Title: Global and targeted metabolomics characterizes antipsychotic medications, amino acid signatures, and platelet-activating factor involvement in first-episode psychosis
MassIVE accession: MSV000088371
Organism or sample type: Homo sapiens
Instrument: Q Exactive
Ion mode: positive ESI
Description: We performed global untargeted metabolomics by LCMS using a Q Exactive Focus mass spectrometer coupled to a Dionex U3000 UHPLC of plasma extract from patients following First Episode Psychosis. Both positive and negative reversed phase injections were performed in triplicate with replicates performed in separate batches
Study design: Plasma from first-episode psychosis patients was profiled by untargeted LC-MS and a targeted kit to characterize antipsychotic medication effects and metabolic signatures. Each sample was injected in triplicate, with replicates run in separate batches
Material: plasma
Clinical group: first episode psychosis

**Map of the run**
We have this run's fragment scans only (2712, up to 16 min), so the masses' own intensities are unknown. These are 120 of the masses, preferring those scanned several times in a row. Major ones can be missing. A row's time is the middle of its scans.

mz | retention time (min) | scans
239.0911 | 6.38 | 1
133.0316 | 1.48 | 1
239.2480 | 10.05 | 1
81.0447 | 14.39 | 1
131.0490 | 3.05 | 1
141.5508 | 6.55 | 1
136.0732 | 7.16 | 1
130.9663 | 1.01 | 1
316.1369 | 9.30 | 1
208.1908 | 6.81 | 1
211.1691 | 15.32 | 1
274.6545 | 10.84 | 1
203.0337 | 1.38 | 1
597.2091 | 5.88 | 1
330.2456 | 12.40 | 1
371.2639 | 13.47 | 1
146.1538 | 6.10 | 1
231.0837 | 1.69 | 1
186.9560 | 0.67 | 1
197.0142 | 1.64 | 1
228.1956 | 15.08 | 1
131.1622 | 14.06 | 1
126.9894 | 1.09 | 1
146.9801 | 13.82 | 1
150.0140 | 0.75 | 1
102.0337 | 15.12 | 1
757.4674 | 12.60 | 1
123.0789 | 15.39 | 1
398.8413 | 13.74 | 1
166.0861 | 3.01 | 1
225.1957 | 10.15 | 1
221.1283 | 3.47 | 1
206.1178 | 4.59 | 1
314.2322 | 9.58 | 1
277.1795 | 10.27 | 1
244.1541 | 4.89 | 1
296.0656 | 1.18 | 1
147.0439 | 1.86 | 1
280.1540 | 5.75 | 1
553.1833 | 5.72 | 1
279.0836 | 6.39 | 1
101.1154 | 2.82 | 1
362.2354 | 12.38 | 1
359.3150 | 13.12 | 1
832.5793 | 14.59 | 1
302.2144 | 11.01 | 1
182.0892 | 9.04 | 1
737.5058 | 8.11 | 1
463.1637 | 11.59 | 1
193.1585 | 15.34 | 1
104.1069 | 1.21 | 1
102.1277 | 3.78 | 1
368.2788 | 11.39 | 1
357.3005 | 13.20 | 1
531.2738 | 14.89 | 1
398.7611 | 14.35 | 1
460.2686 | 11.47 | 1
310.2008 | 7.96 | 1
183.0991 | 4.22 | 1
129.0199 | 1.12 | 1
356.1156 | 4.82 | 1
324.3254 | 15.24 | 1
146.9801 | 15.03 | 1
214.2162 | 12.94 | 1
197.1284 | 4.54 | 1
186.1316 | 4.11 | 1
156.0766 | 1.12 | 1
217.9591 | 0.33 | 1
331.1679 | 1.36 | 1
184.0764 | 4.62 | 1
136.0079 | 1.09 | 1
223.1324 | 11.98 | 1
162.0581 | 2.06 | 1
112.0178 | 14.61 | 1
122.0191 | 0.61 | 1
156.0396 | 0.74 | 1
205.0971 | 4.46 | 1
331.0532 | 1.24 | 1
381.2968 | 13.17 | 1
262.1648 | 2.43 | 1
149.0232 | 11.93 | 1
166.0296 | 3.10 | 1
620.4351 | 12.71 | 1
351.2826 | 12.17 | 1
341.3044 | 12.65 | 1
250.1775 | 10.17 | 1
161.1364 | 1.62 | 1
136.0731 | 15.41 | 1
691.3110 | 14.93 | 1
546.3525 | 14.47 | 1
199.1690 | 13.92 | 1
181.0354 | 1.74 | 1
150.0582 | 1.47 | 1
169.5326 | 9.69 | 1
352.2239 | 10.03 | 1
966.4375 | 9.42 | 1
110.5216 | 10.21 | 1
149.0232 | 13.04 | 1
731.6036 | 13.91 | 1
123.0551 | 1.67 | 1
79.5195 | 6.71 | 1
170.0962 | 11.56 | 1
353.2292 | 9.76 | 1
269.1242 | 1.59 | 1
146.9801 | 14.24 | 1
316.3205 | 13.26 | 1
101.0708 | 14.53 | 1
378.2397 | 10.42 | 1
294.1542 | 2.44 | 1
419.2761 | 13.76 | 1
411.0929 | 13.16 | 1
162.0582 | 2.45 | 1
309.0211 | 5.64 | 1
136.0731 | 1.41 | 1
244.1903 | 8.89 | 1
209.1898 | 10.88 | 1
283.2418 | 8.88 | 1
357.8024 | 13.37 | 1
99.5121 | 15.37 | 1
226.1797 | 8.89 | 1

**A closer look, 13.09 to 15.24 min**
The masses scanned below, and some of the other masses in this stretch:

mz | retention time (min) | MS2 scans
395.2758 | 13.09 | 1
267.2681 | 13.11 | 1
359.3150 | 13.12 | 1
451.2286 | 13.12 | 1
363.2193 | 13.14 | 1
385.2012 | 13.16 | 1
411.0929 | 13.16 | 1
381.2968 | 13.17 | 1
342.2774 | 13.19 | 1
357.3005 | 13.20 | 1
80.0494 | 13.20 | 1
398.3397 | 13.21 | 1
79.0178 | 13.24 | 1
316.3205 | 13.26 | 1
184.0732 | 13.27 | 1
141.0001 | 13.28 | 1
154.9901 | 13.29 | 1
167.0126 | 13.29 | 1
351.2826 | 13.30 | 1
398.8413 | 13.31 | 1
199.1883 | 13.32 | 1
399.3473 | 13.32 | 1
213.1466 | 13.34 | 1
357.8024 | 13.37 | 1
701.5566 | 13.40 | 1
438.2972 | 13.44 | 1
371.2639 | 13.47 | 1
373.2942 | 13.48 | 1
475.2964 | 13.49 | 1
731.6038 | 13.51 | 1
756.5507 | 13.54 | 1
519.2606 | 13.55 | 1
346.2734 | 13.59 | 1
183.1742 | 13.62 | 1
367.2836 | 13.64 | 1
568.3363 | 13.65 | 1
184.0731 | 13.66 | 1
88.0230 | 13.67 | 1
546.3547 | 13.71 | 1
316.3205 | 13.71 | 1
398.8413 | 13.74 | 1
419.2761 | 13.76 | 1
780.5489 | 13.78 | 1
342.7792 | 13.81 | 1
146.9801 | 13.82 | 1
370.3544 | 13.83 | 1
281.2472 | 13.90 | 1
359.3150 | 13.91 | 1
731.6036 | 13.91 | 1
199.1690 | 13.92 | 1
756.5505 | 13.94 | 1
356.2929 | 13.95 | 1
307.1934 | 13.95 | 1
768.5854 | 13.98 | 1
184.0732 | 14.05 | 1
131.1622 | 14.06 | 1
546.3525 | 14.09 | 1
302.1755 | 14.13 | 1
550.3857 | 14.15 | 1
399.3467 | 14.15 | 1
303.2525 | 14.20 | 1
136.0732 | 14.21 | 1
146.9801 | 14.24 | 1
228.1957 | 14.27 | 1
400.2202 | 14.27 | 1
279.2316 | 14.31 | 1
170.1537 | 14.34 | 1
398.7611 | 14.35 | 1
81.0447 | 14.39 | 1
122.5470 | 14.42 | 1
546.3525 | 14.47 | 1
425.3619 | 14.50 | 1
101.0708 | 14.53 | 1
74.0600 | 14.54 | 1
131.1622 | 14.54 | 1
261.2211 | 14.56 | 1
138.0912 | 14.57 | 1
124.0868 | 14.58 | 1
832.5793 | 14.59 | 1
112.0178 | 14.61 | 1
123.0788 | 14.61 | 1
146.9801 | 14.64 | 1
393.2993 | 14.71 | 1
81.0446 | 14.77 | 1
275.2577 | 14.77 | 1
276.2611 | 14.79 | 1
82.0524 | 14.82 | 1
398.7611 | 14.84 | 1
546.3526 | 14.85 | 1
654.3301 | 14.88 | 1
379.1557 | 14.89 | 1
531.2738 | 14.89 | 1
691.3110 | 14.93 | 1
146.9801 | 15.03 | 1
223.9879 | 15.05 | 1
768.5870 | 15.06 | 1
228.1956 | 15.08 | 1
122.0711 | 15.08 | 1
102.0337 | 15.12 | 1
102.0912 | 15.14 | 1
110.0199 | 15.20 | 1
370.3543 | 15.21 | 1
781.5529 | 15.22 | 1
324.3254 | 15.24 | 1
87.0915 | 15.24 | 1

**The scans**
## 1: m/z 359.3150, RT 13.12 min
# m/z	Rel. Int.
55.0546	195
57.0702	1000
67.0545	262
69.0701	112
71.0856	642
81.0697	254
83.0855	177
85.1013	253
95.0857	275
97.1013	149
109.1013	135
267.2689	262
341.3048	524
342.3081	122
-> The precursor loses H2O (water) to 341.3048. MG 18:0, C21H42O4, [M+H]+ (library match). Branching and the place of the chain on the backbone are not determined. Compound class: monoacylglycerol.

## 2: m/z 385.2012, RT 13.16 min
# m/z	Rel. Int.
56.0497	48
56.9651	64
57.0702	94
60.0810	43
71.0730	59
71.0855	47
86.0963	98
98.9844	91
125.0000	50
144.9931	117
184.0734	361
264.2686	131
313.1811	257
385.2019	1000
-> By mass alone: 86.0963 C5H12N+, 71.0855 C5H11+, 60.0810 C3H10N+, 57.0702 C4H9+, 56.0497 C3H6N+.

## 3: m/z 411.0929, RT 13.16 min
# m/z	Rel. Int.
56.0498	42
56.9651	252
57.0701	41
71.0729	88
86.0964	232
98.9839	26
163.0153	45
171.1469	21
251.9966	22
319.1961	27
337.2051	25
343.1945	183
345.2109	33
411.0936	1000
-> By mass alone: 86.0964 C5H12N+, 57.0701 C4H9+, 56.0498 C3H6N+.

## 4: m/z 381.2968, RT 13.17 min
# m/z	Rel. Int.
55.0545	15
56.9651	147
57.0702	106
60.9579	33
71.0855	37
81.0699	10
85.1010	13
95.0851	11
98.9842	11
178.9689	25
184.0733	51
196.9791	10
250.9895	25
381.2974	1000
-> Comes out with scan 1, and together they fit one molecule, C21H42O4, as [M+H]+ there and [M+Na]+ here. Going by this scan only: By mass alone: 95.0851 C7H11+, 85.1010 C6H13+, 71.0855 C5H11+, 57.0702 C4H9+, 55.0545 C4H7+.

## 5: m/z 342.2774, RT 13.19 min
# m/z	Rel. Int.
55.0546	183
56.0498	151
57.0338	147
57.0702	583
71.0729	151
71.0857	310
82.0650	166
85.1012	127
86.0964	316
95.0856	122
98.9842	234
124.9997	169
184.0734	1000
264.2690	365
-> By mass alone: 86.0964 C5H12N+, 82.0650 C5H8N+, 71.0857 C5H11+, 57.0702 C4H9+, 55.0546 C4H7+.

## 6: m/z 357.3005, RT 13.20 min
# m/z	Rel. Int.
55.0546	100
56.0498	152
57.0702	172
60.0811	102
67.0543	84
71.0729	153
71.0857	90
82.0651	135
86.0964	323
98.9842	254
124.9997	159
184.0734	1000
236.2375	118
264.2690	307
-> By mass alone: 86.0964 C5H12N+, 82.0651 C5H8N+, 60.0811 C3H10N+, 57.0702 C4H9+, 56.0498 C3H6N+.

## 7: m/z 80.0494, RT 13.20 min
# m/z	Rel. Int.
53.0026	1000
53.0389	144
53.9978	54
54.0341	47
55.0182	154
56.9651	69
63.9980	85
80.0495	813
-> Ion formula C5H6N+; adduct and structure open. This scan alone may not settle the call. Much of the strong signal is not assigned to this ion.

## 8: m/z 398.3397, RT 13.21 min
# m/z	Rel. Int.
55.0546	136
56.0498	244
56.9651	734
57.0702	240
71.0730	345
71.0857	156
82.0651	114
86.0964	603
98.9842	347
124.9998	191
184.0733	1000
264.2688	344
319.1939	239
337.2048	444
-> By mass alone: 86.0964 C5H12N+, 71.0857 C5H11+, 57.0702 C4H9+, 56.0498 C3H6N+, 55.0546 C4H7+.

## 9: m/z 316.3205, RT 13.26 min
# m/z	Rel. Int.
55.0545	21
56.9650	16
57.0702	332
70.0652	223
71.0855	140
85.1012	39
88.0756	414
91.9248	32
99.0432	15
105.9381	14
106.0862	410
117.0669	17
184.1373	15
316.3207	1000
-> Assigned product ions: 85.1012 C6H13+, 71.0855 C5H11+, 57.0702 C4H9+, 55.0545 C4H7+. Ion formula C19H42NO2+; adduct and structure open.

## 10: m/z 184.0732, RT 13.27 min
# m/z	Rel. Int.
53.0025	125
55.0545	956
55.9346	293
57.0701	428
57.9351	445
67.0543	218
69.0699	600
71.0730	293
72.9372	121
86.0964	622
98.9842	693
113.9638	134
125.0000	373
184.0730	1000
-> Fragments: 98.9842 H4O4P+, 86.0964 C5H12N+, 55.0545 C4H7+. Best ion formula, uncertain: C5H15NO4P+. May be an in-source fragment.

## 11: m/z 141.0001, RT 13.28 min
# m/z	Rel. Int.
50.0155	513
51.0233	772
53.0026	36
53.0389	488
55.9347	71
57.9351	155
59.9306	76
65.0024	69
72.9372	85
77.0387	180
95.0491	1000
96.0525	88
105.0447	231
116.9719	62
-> Assigned ions: 77.0387 C6H5+, 65.0024 C4HO+, 53.0389 C4H5+, 51.0233 C4H3+. Ion formula C6H5O2S+; adduct and structure open. Class: Benzene and substituted derivatives.

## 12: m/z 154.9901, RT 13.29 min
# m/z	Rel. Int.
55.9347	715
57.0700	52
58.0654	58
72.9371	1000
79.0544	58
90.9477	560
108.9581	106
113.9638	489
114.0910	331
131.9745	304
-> Likely inorganic or metal-containing ion.

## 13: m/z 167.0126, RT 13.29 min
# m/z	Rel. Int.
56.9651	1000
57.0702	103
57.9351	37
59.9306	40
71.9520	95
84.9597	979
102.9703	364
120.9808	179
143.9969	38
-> Likely inorganic or metal-containing ion.

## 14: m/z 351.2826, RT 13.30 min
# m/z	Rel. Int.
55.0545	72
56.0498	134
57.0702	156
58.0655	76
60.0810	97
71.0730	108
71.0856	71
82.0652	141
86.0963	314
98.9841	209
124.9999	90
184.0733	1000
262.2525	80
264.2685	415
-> By mass alone: 86.0963 C5H12N+, 82.0652 C5H8N+, 60.0810 C3H10N+, 57.0702 C4H9+, 56.0498 C3H6N+.

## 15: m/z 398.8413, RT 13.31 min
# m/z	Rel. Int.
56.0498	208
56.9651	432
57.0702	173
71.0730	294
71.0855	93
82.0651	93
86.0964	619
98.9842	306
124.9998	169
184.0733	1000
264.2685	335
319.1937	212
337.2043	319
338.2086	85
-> By mass alone: 86.0964 C5H12N+, 82.0651 C5H8N+, 71.0855 C5H11+, 57.0702 C4H9+, 56.0498 C3H6N+.

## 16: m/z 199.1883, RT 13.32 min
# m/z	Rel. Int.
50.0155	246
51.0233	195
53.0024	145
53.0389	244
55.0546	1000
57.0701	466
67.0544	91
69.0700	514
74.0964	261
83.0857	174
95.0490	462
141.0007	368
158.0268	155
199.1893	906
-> C12H24NO+; most likely C12H23NO as [M+H]+. No structure assigned. The selected precursor is its M+1 isotope peak.

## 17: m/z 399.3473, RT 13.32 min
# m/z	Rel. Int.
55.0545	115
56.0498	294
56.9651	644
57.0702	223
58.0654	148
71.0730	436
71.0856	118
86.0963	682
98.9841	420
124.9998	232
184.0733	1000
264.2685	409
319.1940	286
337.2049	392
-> By mass alone: 86.0963 C5H12N+, 71.0856 C5H11+, 58.0654 C3H8N+, 57.0702 C4H9+, 56.0498 C3H6N+.

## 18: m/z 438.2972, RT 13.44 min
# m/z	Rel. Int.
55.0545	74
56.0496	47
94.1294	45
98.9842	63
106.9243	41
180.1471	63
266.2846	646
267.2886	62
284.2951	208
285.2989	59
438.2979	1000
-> Fragments: 284.2951 C18H38NO+, 266.2846 C18H36N+. C21H45NO6P+; most likely C21H44NO6P as [M+H]+. No structure assigned. Class: Glycerophospholipids.

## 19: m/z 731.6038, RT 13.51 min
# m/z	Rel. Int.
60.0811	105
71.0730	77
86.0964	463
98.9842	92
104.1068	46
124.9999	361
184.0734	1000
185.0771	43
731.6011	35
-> Peaks explained: 184.0734 C5H15NO4P+, 86.0964 C5H12N+. sphingomyelin; SM 36:1;O2; C41H83N2O6P; [M+H]+.

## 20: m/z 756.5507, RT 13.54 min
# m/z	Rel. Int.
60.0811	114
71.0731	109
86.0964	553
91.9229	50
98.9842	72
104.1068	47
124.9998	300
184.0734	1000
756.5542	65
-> Peaks explained: 184.0734 C5H15NO4P+, 86.0964 C5H12N+. Lipid: PC 34:3 (C42H78NO8P, [M+H]+).

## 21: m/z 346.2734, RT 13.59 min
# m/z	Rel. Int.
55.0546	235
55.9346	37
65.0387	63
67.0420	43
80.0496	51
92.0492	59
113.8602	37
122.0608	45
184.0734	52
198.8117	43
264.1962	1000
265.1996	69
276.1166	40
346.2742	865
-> Fragment formulas: 264.1962 C16H26NO2+, 92.0492 C6H6N+, 65.0387 C5H5+, 55.0546 C4H7+. Ion formula C22H36NO2+; adduct and structure open.

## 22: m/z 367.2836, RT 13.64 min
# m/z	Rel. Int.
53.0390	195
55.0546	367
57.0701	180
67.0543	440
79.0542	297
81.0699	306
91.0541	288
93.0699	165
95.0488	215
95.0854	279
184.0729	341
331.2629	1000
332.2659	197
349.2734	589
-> Assigned product ions: 349.2734 C22H37O3+, 331.2629 C22H35O2+. The ion is best explained as C22H39O4+.

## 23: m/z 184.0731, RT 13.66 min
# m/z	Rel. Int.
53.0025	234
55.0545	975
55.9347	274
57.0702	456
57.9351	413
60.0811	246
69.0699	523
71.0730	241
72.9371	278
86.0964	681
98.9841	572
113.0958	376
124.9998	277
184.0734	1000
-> Assigned ions: 98.9841 H4O4P+, 86.0964 C5H12N+, 55.0545 C4H7+. Ion formula C5H15NO4P+; adduct and structure open. May be an in-source fragment.

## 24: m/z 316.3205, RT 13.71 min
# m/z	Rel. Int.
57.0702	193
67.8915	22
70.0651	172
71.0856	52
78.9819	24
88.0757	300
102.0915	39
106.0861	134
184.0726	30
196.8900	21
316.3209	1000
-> Assigned product ions: 71.0856 C5H11+, 57.0702 C4H9+. Ion formula C19H42NO2+; adduct and structure open.

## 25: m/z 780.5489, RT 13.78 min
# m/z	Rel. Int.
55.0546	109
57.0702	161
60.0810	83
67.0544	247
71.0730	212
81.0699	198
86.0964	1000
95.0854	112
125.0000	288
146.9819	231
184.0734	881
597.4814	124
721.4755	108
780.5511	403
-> Lipid PC 34:2 (C42H80NO8P, [M+Na]+); chains and positions are not fixed. Another ion of the same compound would help confirm this.

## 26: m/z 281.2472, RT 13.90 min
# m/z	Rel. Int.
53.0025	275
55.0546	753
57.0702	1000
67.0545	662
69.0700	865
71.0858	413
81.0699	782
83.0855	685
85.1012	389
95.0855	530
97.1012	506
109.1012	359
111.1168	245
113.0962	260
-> Assigned product ions: 83.0855 C6H11+, 81.0699 C6H9+, 69.0700 C5H9+, 67.0545 C5H7+, 57.0702 C4H9+, 55.0546 C4H7+. Ion formula C18H33O2+; adduct and structure open. Class: Fatty Acyls.

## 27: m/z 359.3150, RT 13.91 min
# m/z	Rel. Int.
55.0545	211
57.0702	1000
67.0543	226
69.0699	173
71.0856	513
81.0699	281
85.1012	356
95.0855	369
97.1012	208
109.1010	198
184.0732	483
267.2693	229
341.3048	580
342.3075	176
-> Losses from the precursor: H2O to 341.3048. By mass alone: 95.0855 C7H11+, 85.1012 C6H13+, 81.0699 C6H9+, 71.0856 C5H11+, 57.0702 C4H9+.

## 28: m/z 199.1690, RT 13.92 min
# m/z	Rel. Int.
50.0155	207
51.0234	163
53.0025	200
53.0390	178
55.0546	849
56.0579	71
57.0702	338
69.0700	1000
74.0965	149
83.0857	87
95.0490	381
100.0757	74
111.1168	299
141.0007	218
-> Peaks explained: 95.0490 C6H7O+, 69.0700 C5H9+, 55.0546 C4H7+. C12H23O2+; most likely C12H22O2 as [M+H]+. No structure assigned.
Chance of each structure for C12H22O2 [M+H]+:
- Citronellyloxyacetaldehyde, CC(C)=CCCC(C)CCOCC=O: 0.20
- Citronellyl acetate, CC(=O)OCCC(C)CCC=C(C)C: 0.09
- other: 0.71

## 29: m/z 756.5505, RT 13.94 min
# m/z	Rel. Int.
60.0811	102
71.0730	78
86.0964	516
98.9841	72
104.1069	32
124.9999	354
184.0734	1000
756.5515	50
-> Peaks explained: 184.0734 C5H15NO4P+, 124.9999 C2H6O4P+, 98.9841 H4O4P+, 86.0964 C5H12N+, 60.0811 C3H10N+. phosphatidylcholine; PC 34:3; C42H78NO8P; [M+H]+.

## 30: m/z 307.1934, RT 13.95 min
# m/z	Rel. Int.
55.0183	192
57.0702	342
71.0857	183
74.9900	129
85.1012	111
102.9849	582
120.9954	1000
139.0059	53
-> Peaks explained: 120.9954 C3H5O3S+, 102.9849 C3H3O2S+. C15H31O4S+; most likely C15H30O4S as [M+H]+. No structure assigned.
Chance of each structure for C15H30O4S [M+H]+:
- 3-dodecylsulfonylpropanoic acid, CCCCCCCCCCCCS(=O)(=O)CCC(=O)O: 0.16
- other: 0.84

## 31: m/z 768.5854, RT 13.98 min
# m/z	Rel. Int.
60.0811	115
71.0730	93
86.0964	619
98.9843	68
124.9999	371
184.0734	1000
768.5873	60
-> Fragment formulas: 184.0734 C5H15NO4P+, 124.9999 C2H6O4P+, 86.0964 C5H12N+. ether phosphatidylcholine; PC O-36:4; C44H82NO7P; [M+H]+. Only the total of carbons and double bonds is known.

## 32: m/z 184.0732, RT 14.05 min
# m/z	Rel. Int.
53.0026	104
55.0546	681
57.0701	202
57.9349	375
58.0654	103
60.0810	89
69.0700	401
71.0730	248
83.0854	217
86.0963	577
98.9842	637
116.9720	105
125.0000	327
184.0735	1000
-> Assigned product ions: 98.9842 H4O4P+, 86.0963 C5H12N+, 69.0700 C5H9+, 55.0546 C4H7+. Ion formula C5H15NO4P+; adduct and structure open. May be an in-source fragment.

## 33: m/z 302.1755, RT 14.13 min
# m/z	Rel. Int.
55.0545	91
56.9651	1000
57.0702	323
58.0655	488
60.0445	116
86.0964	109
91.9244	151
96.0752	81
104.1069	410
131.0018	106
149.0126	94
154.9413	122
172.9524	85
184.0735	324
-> By mass alone: 104.1069 C5H14NO+, 86.0964 C5H12N+, 60.0445 C2H6NO+, 58.0655 C3H8N+, 57.0702 C4H9+.

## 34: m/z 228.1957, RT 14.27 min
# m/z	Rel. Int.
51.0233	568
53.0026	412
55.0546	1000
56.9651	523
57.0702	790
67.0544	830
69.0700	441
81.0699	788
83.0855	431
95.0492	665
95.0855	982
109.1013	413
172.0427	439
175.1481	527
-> Assigned ions: 95.0855 C7H11+, 55.0546 C4H7+. Ion formula C13H26NO2+; adduct and structure open.

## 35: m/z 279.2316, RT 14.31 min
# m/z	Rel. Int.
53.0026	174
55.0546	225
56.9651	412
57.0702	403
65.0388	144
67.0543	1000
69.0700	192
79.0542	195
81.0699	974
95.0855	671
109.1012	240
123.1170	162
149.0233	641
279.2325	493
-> Fragments: 81.0699 C6H9+, 67.0543 C5H7+. Ion formula C18H31O2+; adduct and structure open. Class: Fatty Acyls.

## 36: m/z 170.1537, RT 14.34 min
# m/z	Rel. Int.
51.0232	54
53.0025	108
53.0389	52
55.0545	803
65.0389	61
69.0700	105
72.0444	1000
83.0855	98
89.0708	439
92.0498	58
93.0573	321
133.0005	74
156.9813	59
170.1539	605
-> Assigned product ions: 83.0855 C6H11+, 72.0444 C3H6NO+, 69.0700 C5H9+, 65.0389 C5H5+, 55.0545 C4H7+, 53.0025 C3HO+. Ion formula C10H20NO+; adduct and structure open.

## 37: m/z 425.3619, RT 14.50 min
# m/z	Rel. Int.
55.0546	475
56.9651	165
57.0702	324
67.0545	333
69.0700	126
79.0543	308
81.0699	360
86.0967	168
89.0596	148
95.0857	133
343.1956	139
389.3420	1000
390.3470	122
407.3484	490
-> Losses from the precursor: 2 H2O to 389.3420. By mass alone: 81.0699 C6H9+, 79.0543 C6H7+, 67.0545 C5H7+, 57.0702 C4H9+, 55.0546 C4H7+.

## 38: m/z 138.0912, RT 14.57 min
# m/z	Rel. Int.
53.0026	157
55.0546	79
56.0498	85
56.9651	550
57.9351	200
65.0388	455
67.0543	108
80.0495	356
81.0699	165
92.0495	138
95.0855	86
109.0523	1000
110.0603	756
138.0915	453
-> Fragments: 110.0603 C6H8NO+, 65.0388 C5H5+. C8H12NO+; most likely C8H11NO as [M+H]+. No structure assigned. Class: Phenol ethers.
Chance of each structure for C8H11NO [M+H]+:
- o-phenetidine, CCOc1ccccc1N: 0.49
- p-phenetidine, CCOc1ccc(N)cc1: 0.11
- other: 0.40

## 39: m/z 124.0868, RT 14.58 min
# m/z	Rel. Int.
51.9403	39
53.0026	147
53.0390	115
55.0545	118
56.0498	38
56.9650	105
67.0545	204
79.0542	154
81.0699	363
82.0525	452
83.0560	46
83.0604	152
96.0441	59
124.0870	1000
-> Assigned ions: 83.0604 C4H7N2+, 67.0545 C5H7+, 55.0545 C4H7+, 53.0390 C4H5+. Ion formula C6H10N3+; adduct and structure open.

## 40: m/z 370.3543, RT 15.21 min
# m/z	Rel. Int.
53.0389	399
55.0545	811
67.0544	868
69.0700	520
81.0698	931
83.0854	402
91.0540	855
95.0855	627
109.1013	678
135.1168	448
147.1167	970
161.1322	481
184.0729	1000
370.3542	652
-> By mass alone: 147.1167 C11H15+, 91.0540 C7H7+, 81.0698 C6H9+, 67.0544 C5H7+, 55.0545 C4H7+.

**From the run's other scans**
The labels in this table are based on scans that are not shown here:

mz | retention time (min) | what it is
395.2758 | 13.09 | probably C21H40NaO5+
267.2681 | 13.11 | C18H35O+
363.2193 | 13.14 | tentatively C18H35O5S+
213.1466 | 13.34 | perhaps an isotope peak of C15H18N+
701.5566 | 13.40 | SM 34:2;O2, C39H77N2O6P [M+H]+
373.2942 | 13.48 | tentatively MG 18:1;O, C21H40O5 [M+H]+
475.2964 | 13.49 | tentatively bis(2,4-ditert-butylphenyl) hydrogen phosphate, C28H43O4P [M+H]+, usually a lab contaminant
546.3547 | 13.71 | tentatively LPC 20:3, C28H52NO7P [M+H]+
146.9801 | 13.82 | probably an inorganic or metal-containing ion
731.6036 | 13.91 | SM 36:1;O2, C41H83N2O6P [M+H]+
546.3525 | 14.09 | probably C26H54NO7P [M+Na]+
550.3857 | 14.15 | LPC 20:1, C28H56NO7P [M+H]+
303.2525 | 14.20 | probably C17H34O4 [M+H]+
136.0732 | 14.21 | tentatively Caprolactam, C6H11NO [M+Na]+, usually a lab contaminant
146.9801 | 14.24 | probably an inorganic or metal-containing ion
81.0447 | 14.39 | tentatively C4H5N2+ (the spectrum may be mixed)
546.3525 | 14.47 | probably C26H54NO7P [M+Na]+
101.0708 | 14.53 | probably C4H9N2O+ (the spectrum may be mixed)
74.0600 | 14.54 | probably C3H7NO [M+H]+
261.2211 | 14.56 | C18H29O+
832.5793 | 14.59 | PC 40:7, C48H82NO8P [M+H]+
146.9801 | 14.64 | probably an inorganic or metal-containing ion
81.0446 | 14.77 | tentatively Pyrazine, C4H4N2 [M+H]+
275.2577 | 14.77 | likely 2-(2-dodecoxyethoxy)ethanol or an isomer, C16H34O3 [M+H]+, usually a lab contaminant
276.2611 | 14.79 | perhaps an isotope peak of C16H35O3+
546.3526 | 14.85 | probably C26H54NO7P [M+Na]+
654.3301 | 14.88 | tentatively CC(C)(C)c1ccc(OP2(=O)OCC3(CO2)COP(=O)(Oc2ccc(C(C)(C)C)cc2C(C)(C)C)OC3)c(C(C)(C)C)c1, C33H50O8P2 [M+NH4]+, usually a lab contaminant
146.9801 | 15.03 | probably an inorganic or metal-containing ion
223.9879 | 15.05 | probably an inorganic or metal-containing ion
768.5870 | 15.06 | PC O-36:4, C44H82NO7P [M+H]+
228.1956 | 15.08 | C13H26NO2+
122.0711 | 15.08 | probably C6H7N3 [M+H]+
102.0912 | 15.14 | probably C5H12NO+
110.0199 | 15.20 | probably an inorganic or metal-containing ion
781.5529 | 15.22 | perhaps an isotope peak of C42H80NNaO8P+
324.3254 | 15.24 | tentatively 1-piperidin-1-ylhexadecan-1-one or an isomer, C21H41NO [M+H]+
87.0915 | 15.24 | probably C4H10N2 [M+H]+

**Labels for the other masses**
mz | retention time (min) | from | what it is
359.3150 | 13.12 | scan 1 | putatively MG 18:0, C21H42O4 [M+H]+
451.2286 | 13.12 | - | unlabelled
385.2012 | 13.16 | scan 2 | unlabelled
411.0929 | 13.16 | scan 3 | unlabelled
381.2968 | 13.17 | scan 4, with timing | probably [M+Na]+ of the molecule that gives 359.3150 (putatively MG 18:0)
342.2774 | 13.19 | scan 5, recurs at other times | unlabelled (perhaps background, or a peak's tail)
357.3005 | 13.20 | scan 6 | unlabelled
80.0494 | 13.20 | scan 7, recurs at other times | probably C5H6N+ (the spectrum may be mixed) (perhaps background, or a peak's tail)
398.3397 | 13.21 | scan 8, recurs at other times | unlabelled (perhaps background, or a peak's tail)
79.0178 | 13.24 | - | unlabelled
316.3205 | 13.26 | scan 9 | C19H42NO2+
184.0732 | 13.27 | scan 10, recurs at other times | tentatively C5H15NO4P+ (perhaps background, or a peak's tail)
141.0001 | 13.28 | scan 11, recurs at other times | C6H5O2S+ (perhaps background, or a peak's tail)
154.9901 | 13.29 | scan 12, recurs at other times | probably an inorganic or metal-containing ion (perhaps background, or a peak's tail)
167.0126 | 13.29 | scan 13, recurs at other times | probably an inorganic or metal-containing ion (perhaps background, or a peak's tail)
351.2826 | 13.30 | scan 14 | unlabelled
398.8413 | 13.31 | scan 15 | unlabelled
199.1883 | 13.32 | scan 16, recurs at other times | perhaps an isotope peak of C12H24NO+ (perhaps background, or a peak's tail)
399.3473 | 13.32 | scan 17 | unlabelled
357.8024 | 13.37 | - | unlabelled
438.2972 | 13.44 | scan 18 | probably C21H44NO6P [M+H]+
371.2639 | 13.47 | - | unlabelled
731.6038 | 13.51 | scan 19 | SM 36:1;O2, C41H83N2O6P [M+H]+
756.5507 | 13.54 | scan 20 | PC 34:3, C42H78NO8P [M+H]+
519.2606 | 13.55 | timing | probably [M+2Na-H]+ of the molecule that gives 475.2964 (C28H43O4P), usually a lab contaminant
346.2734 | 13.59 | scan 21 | C22H36NO2+
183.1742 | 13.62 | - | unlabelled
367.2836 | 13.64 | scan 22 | C22H39O4+
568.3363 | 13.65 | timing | probably [M+Na]+ of the molecule that gives 546.3547 (tentatively LPC 20:3)
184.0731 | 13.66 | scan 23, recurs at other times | C5H15NO4P+ (perhaps background, or a peak's tail)
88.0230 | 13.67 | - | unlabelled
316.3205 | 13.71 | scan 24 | C19H42NO2+
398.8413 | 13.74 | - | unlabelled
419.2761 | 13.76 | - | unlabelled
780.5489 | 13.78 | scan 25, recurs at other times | likely PC 34:2, C42H80NO8P [M+Na]+ (perhaps background, or a peak's tail)
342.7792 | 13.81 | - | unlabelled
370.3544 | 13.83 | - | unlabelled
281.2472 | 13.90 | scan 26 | C18H33O2+
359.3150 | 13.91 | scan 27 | unlabelled
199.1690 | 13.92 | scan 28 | probably C12H22O2 [M+H]+
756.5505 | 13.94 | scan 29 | PC 34:3, C42H78NO8P [M+H]+
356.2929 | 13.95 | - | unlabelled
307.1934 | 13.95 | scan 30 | probably C15H30O4S [M+H]+
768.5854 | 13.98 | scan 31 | PC O-36:4, C44H82NO7P [M+H]+
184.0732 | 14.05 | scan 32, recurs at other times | C5H15NO4P+ (perhaps background, or a peak's tail)
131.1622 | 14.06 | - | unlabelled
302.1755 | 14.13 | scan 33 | unlabelled
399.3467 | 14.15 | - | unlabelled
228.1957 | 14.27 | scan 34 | C13H26NO2+
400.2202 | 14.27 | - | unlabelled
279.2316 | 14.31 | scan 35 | C18H31O2+
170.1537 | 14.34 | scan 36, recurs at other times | C10H20NO+ (perhaps background, or a peak's tail)
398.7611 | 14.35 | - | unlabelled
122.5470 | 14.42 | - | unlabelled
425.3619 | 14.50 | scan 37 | unlabelled
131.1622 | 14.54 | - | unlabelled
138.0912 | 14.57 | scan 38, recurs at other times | probably C8H11NO [M+H]+ (perhaps background, or a peak's tail)
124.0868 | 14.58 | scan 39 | C6H10N3+
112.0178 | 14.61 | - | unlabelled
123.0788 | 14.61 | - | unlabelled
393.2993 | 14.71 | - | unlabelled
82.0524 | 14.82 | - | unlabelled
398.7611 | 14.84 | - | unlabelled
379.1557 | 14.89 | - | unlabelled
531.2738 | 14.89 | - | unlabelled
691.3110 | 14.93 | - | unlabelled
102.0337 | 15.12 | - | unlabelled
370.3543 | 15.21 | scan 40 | unlabelled

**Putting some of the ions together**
- At 13.12 min, 2 masses probably come from one molecule, putatively MG 18:0 (C21H42O4): 359.3150 [M+H]+ and 381.2968 [M+Na]+.
- At 13.49 min, 2 masses probably come from one molecule, tentatively bis(2,4-ditert-butylphenyl) hydrogen phosphate (C28H43O4P), usually a lab contaminant: 475.2964 [M+H]+ and 519.2606 [M+2Na-H]+.
- At 13.71 min, 2 masses probably come from one molecule, tentatively LPC 20:3 (C28H52NO7P): 546.3547 [M+H]+ and 568.3363 [M+Na]+.